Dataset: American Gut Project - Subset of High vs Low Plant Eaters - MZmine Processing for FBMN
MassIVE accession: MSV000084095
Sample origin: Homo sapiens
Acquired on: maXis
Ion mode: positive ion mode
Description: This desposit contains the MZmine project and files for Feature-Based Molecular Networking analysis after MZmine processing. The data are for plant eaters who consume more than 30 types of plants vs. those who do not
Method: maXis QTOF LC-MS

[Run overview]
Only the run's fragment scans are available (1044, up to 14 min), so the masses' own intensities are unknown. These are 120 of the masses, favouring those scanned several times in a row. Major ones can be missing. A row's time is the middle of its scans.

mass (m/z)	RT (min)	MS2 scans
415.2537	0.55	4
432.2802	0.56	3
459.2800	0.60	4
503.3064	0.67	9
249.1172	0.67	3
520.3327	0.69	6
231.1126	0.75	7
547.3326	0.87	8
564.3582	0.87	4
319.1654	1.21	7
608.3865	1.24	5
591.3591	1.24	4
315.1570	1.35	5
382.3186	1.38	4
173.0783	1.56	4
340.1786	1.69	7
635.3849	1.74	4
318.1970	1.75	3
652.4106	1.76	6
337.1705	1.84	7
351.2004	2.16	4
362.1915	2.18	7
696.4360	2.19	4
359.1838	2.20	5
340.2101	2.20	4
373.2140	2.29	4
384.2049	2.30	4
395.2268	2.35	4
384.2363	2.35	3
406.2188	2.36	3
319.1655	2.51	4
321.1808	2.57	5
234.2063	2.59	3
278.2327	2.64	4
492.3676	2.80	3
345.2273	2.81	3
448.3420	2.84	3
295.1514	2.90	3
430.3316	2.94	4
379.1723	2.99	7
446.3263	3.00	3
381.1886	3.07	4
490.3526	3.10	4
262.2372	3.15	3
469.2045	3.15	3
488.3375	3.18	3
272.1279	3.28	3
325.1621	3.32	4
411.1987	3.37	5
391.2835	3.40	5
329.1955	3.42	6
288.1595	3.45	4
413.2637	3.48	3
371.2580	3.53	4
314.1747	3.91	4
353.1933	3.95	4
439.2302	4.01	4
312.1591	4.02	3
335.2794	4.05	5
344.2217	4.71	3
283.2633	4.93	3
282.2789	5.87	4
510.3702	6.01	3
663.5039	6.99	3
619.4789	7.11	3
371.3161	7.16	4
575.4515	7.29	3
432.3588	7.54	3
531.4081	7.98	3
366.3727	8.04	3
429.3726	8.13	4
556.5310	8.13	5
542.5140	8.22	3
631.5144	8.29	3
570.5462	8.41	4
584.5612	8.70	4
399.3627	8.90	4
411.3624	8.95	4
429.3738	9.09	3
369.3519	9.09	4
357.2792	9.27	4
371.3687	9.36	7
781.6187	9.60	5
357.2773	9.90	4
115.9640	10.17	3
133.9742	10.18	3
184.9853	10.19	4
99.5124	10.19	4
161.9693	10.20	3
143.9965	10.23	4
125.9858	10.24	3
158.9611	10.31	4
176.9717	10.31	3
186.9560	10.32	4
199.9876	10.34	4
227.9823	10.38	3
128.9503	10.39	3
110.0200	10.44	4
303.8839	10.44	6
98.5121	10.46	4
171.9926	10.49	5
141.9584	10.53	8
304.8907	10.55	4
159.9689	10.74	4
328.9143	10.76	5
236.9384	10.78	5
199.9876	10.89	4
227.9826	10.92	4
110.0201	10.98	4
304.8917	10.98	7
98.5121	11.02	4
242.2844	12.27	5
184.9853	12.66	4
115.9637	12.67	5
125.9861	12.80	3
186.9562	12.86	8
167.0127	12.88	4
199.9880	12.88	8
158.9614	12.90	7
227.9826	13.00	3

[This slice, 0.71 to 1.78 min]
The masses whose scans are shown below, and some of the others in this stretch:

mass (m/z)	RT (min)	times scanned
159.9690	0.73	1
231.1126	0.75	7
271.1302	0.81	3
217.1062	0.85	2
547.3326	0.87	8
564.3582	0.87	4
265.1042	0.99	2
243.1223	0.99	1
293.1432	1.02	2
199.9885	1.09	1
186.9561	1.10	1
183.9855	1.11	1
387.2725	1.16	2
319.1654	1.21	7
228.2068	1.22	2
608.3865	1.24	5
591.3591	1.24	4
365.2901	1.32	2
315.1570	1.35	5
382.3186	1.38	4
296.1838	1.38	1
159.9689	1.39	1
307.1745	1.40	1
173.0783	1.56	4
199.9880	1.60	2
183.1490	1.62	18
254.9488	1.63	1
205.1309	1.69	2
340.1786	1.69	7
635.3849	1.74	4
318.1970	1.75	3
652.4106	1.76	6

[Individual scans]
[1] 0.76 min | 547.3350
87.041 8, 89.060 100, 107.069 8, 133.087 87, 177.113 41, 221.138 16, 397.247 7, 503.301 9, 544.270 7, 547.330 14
[M+H]+ of C24H50O13, probably dodecaethylene glycol, OCCOCCOCCOCCOCCOCCOCCOCCOCCOCCOCCOCCO. A better scan would help confirm this.
Possible structures for C24H50O13 [M+H]+ (probability):
  dodecaethylene glycol, OCCOCCOCCOCCOCCOCCOCCOCCOCCOCCOCCOCCO: 0.77
  none of these: 0.23
Peak formulas, by exact mass:
  m/z 89.060 C4H9O2+ (piece *CCOCCO)
  m/z 107.069 C4H11O3+ (piece *OCCOCCO)
  m/z 133.087 C6H13O3+ (piece *CCOCCOCCO)
  m/z 221.138 C10H21O5+ (piece *CCOCCOCCOCCOCCO)
  m/z 547.330 C24H51O13+ precursor

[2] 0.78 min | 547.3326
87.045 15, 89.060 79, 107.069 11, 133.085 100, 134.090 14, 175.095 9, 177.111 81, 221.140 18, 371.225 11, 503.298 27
[M+H]+ of C24H50O13, probably dodecaethylene glycol, OCCOCCOCCOCCOCCOCCOCCOCCOCCOCCOCCOCCO. A better scan would help confirm this.
Possible structures for C24H50O13 [M+H]+ (probability):
  dodecaethylene glycol, OCCOCCOCCOCCOCCOCCOCCOCCOCCOCCOCCOCCO: 0.78
  none of these: 0.22
Peak formulas, by exact mass:
  m/z 87.045 C4H7O2+
  m/z 89.060 C4H9O2+ (piece *CCOCCO)
  m/z 133.085 C6H13O3+ (piece *CCOCCOCCO)
  m/z 177.111 C8H17O4+ (piece *CCOCCOCCOCCO)
  m/z 371.225 C16H35O9+ (piece *OCCOCCOCCOCCOCCOCCOCCOCCO)

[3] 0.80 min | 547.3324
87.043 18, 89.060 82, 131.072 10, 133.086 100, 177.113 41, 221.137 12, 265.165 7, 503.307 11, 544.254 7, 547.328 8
[M+H]+ of C24H50O13, probably dodecaethylene glycol, OCCOCCOCCOCCOCCOCCOCCOCCOCCOCCOCCOCCO. A better scan would help confirm this.
Possible structures for C24H50O13 [M+H]+ (probability):
  dodecaethylene glycol, OCCOCCOCCOCCOCCOCCOCCOCCOCCOCCOCCOCCO: 0.77
  OCCOCCOCCOCCOCCOCCCCOCCOCCOCCOCCOCCOO: 0.03
  none of these: 0.20
Peak formulas, by exact mass:
  m/z 87.043 C4H7O2+
  m/z 89.060 C4H9O2+ (piece *CCOCCO)
  m/z 133.086 C6H13O3+ (piece *CCOCCOCCO)
  m/z 221.137 C10H21O5+ (piece *CCOCCOCCOCCOCCO)
  m/z 265.165 C12H25O6+ (piece *CCOCCOCCOCCOCCOCCO)
  m/z 503.307 C22H47O12+ loss of C2H4O
  m/z 547.328 C24H51O13+ precursor

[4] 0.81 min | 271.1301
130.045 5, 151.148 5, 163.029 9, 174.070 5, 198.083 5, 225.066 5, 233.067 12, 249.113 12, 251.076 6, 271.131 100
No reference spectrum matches. Formula: undetermined. Small ions: 151.148 C11H19+.

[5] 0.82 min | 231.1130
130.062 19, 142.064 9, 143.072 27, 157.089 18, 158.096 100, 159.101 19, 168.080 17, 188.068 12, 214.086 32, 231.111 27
[M+H]+ of C13H14N2O2, probably Tetrahydroharman-3-carboxylic acid, CC1NC(C(=O)O)Cc2c1[nH]c1ccccc21. Class: Harmala alkaloids. A better scan would help confirm this.
Possible structures for C13H14N2O2 [M+H]+ (probability):
  Tetrahydroharman-3-carboxylic acid, CC1NC(C(=O)O)Cc2c1[nH]c1ccccc21: 0.80
  none of these: 0.20
Peak formulas, by exact mass:
  m/z 142.064 C10H8N+ loss of C3H7NO2
  m/z 157.089 C11H11N+•
  m/z 158.096 C11H12N+ loss of C2H3NO2
  m/z 168.080 C12H10N+ loss of CH5NO2
  m/z 214.086 C13H12NO2+ loss of NH3
  m/z 231.111 C13H15N2O2+ precursor

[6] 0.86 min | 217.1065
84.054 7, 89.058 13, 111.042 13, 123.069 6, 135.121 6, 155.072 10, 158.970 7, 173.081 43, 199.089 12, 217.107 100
Ion formula probably C9H14N4NaO+. A better scan would help confirm this.

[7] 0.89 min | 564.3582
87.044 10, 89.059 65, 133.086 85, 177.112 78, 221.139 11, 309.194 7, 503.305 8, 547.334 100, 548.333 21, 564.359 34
Appears at about the same time as scan 1, and the two masses fit one molecule, C24H50O13, as [M+H]+ there and [M+NH4]+ here. C24H50O13, [M+NH4]+: dodecaethylene glycol or an isomer (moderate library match). C(COCCOCCOCCOCCOCCOCCOCCOCCOCCOCCO)OCCO.
Peak formulas, by exact mass:
  m/z 87.044 C4H7O2+
  m/z 89.059 C4H9O2+
  m/z 133.086 C6H13O3+
  m/z 177.112 C8H17O4+
  m/z 221.139 C10H21O5+
  m/z 503.305 C22H47O12+ loss of C2H7NO
  m/z 547.334 C24H51O13+ loss of NH3
  m/z 564.359 C24H54NO13+ precursor

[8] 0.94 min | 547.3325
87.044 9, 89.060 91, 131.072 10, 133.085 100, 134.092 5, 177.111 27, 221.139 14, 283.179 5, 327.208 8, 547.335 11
Tentatively dodecaethylene glycol, OCCOCCOCCOCCOCCOCCOCCOCCOCCOCCOCCOCCO (C24H50O13, [M+H]+). Class: Organooxygen compounds.
Possible structures for C24H50O13 [M+H]+ (probability):
  dodecaethylene glycol, OCCOCCOCCOCCOCCOCCOCCOCCOCCOCCOCCOCCO: 0.68
  none of these: 0.32
Peak formulas, by exact mass:
  m/z 87.044 C4H7O2+
  m/z 89.060 C4H9O2+
  m/z 133.085 C6H13O3+
  m/z 177.111 C8H17O4+
  m/z 221.139 C10H21O5+
  m/z 547.335 C24H51O13+ precursor

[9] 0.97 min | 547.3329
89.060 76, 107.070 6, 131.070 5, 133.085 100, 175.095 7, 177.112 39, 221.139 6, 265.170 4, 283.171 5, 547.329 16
Tentatively dodecaethylene glycol, OCCOCCOCCOCCOCCOCCOCCOCCOCCOCCOCCOCCO (C24H50O13, [M+H]+).
Possible structures for C24H50O13 [M+H]+ (probability):
  dodecaethylene glycol, OCCOCCOCCOCCOCCOCCOCCOCCOCCOCCOCCOCCO: 0.69
  none of these: 0.31
Peak formulas, by exact mass:
  m/z 89.060 C4H9O2+
  m/z 107.070 C4H11O3+
  m/z 131.070 C6H11O3+
  m/z 133.085 C6H13O3+
  m/z 177.112 C8H17O4+
  m/z 547.329 C24H51O13+ precursor

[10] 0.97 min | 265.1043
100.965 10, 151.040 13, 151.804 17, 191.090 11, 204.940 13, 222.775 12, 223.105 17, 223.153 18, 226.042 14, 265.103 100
Ion formula C12H18NaO5+; adduct and structure open. This ion alone may not settle the call.

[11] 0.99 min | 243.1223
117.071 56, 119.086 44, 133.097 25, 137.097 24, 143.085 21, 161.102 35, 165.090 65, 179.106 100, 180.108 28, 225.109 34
C12H19O5+; most likely C12H18O5 as [M+H]+. No structure assigned.

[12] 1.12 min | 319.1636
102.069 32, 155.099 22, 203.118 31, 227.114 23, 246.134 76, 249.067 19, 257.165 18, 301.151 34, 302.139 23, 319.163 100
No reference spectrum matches. Formula: undetermined. Precursor loses H2O to 301.151.

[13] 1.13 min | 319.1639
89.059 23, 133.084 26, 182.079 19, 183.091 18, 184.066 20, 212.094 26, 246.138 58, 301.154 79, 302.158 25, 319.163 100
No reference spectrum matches. Formula: undetermined. Precursor loses H2O to 301.154. Small ions: 89.059 C4H9O2+. Commonly read as 89.059 (polyethylene glycol unit), though other structures fit.

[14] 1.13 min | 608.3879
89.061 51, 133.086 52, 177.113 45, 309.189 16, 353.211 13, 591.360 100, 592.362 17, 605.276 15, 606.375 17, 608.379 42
Ion formula probably C26H58NO14+.
Peak formulas, by exact mass:
  m/z 133.086 C6H13O3+
  m/z 177.113 C11H15NO+•
  m/z 309.189 C14H29O7+
  m/z 591.360 C26H55O14+ loss of NH3

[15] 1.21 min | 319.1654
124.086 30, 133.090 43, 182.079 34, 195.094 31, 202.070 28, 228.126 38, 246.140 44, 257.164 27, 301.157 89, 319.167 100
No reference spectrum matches. Formula: undetermined. Small ions: 124.086 C6H10N3+.

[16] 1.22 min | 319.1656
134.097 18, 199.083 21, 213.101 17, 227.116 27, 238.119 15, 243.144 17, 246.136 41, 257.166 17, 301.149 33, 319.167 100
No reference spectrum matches. Formula: undetermined. Small ions: 134.097 C9H12N+.

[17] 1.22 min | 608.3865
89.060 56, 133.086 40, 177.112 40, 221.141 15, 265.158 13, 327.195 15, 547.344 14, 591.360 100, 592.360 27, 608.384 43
[M+NH4]+ of C26H54O14, probably HO-PEG13-OH, OCCOCCOCCOCCOCCOCCOCCOCCOCCOCCOCCOCCOCCO.
Possible structures for C26H54O14 [M+NH4]+ (probability):
  HO-PEG13-OH, OCCOCCOCCOCCOCCOCCOCCOCCOCCOCCOCCOCCOCCO: 0.81
  none of these: 0.19
Peak formulas, by exact mass:
  m/z 89.060 C4H9O2+ (piece *CCOCCO)
  m/z 133.086 C6H13O3+ (piece *CCOCCOCCO)
  m/z 177.112 C8H17O4+ (piece *CCOCCOCCOCCO)
  m/z 221.141 C13H19NO2+•
  m/z 265.158 C19H21O+
  m/z 327.195 C21H27O3+
  m/z 591.360 C26H55O14+ loss of NH3
  m/z 608.384 C26H58NO14+ precursor

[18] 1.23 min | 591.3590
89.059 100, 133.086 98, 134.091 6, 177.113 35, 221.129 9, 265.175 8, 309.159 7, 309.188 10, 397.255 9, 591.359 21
Appears at about the same time as scan 17, and the two masses fit one molecule, C26H54O14, as [M+NH4]+ there and [M+H]+ here. [M+H]+ of C26H54O14, probably HO-PEG13-OH, OCCOCCOCCOCCOCCOCCOCCOCCOCCOCCOCCOCCOCCO. A better scan would help confirm this.
Possible structures for C26H54O14 [M+H]+ (probability):
  HO-PEG13-OH, OCCOCCOCCOCCOCCOCCOCCOCCOCCOCCOCCOCCOCCO: 0.79
  none of these: 0.21
Peak formulas, by exact mass:
  m/z 89.059 C4H9O2+ (piece *CCOCCO)
  m/z 133.086 C6H13O3+ (piece *CCOCCOCCO)
  m/z 591.359 C26H55O14+ precursor

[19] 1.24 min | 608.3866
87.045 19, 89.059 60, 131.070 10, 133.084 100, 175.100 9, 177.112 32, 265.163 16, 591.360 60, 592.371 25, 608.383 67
Ion formula C26H58NO14+; adduct and structure open. A better scan would help confirm this.
Peak formulas, by exact mass:
  m/z 89.059 C4H9O2+
  m/z 131.070 C6H11O3+
  m/z 177.112 C8H17O4+
  m/z 265.163 C12H25O6+
  m/z 591.360 C26H55O14+ loss of NH3
  m/z 608.383 C26H58NO14+ precursor

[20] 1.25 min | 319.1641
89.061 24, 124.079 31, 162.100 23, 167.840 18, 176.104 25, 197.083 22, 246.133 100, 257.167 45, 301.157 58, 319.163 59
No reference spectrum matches. Formula: undetermined.

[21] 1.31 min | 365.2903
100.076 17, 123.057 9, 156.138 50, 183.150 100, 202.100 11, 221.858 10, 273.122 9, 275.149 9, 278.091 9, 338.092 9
Ion formula C20H37N4O2+; adduct and structure open. A better scan would help confirm this.

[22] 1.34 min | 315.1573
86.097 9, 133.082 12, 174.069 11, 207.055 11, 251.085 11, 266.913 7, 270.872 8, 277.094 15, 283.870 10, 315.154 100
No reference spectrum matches. Formula: undetermined. Small ions: 86.097 C5H12N+. Commonly read as 86.097 (leucine or isoleucine immonium), though other structures fit.

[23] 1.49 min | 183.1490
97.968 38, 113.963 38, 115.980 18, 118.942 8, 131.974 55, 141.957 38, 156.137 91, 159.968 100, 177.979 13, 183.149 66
C10H19N2O+; most likely C10H18N2O as [M+H]+. No structure assigned. Much of the strong signal is not assigned to this ion.

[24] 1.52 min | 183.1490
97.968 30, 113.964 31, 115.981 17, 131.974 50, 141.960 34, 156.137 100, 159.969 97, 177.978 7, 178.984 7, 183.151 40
C10H19N2O+; most likely C10H18N2O as [M+H]+. No structure assigned. Much of the strong signal is not assigned to this ion.

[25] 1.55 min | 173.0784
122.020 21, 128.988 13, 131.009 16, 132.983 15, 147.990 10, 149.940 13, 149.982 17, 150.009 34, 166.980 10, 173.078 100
Ion formula probably C6H14NaO4+. The call may need more than this one scan. Much of the strong signal is not assigned to this ion.

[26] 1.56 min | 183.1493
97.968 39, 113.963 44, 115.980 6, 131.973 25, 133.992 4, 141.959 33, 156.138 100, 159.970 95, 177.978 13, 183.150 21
C10H19N2O+; most likely C10H18N2O as [M+H]+. No structure assigned. Much of the strong signal is not assigned to this ion.

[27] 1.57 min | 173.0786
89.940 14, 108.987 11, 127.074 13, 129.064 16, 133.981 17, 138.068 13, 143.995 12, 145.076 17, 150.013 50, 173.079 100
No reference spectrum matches. Formula: undetermined. Precursor loses CH2O2 to 127.074.

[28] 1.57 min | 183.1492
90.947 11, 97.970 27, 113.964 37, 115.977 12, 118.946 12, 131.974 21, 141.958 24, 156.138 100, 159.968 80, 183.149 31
C10H19N2O+; most likely C10H18N2O as [M+H]+. No structure assigned. Much of the strong signal is not assigned to this ion.

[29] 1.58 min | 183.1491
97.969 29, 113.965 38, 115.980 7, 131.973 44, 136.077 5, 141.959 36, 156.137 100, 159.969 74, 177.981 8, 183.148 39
C10H19N2O+; most likely C10H18N2O as [M+H]+. No structure assigned. Much of the strong signal is not assigned to this ion.

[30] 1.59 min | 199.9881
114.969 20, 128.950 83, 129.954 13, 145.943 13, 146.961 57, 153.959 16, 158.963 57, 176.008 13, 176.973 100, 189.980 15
Likely inorganic or metal-containing ion.

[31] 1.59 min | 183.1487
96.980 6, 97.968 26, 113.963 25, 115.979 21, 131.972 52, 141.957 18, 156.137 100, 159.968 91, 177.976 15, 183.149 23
C10H19N2O+; most likely C10H18N2O as [M+H]+. No structure assigned. Much of the strong signal is not assigned to this ion.

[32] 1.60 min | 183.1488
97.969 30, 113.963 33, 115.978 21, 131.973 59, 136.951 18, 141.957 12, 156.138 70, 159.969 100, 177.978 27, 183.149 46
C10H19N2O+; most likely C10H18N2O as [M+H]+. No structure assigned. Much of the strong signal is not assigned to this ion.

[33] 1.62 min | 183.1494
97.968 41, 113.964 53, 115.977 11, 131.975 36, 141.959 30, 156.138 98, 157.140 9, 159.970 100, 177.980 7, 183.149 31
C10H19N2O+; most likely C10H18N2O as [M+H]+. No structure assigned. Much of the strong signal is not assigned to this ion.

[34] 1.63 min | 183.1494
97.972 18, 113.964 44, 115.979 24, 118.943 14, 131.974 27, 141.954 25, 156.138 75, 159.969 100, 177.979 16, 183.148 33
C10H19N2O+; most likely C10H18N2O as [M+H]+. No structure assigned. Much of the strong signal is not assigned to this ion.

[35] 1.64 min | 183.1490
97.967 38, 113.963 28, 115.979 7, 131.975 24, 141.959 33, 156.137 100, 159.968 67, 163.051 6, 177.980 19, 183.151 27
C10H19N2O+; most likely C10H18N2O as [M+H]+. No structure assigned. Much of the strong signal is not assigned to this ion.

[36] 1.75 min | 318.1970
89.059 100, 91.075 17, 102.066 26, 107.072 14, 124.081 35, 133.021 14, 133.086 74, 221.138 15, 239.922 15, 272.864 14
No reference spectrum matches. Formula: undetermined. Small ions: 91.075 C4H11O2+, 89.059 C4H9O2+. Commonly read as 89.059 (polyethylene glycol unit), though other structures fit.

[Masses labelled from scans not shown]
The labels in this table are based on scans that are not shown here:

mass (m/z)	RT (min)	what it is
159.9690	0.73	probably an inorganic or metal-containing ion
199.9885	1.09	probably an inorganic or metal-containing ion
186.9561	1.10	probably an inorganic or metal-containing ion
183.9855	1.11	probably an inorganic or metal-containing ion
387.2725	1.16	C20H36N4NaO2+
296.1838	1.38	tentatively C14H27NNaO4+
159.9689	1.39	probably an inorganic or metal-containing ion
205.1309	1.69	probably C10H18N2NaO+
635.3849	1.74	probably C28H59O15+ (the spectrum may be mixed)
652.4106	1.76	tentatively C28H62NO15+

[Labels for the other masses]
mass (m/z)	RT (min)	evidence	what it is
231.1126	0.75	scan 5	likely Tetrahydroharman-3-carboxylic acid, C13H14N2O2 [M+H]+
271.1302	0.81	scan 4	unknown
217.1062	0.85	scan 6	tentatively C9H14N4NaO+
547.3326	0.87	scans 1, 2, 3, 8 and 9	likely dodecaethylene glycol, C24H50O13 [M+H]+, usually a lab contaminant
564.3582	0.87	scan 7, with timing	probably [M+NH4]+ of the molecule that gives 547.3326 (likely dodecaethylene glycol), usually a lab contaminant
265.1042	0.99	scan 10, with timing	probably [M+Na]+ of the molecule that gives 243.1223 (C12H18O5)
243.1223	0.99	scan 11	probably C12H18O5 [M+H]+
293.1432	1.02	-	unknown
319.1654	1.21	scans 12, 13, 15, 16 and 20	unknown
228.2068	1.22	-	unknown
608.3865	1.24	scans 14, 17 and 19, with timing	probably [M+NH4]+ of the molecule that gives 591.3591 (likely HO-PEG13-OH), usually a lab contaminant
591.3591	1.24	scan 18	likely HO-PEG13-OH, C26H54O14 [M+H]+, usually a lab contaminant
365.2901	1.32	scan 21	probably C20H37N4O2+
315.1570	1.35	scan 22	unknown
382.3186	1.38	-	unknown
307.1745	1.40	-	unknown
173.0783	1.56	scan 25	tentatively C6H14NaO4+ (the spectrum may be mixed)
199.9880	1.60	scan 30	probably an inorganic or metal-containing ion
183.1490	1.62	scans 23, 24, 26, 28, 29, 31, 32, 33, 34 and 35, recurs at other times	probably C10H18N2O [M+H]+ (the spectrum may be mixed) (perhaps background, or a peak's tail)
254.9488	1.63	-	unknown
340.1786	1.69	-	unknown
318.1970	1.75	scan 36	unknown

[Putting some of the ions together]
- At 0.87 min, 2 masses probably come from one molecule, likely dodecaethylene glycol (C24H50O13), usually a lab contaminant: 547.3326 [M+H]+ and 564.3582 [M+NH4]+.
- At 0.99 min, 2 masses probably come from one molecule, C12H18O5: 243.1223 [M+H]+ and 265.1042 [M+Na]+.
- At 1.24 min, 2 masses probably come from one molecule, likely HO-PEG13-OH (C26H54O14), usually a lab contaminant: 591.3591 [M+H]+ and 608.3865 [M+NH4]+.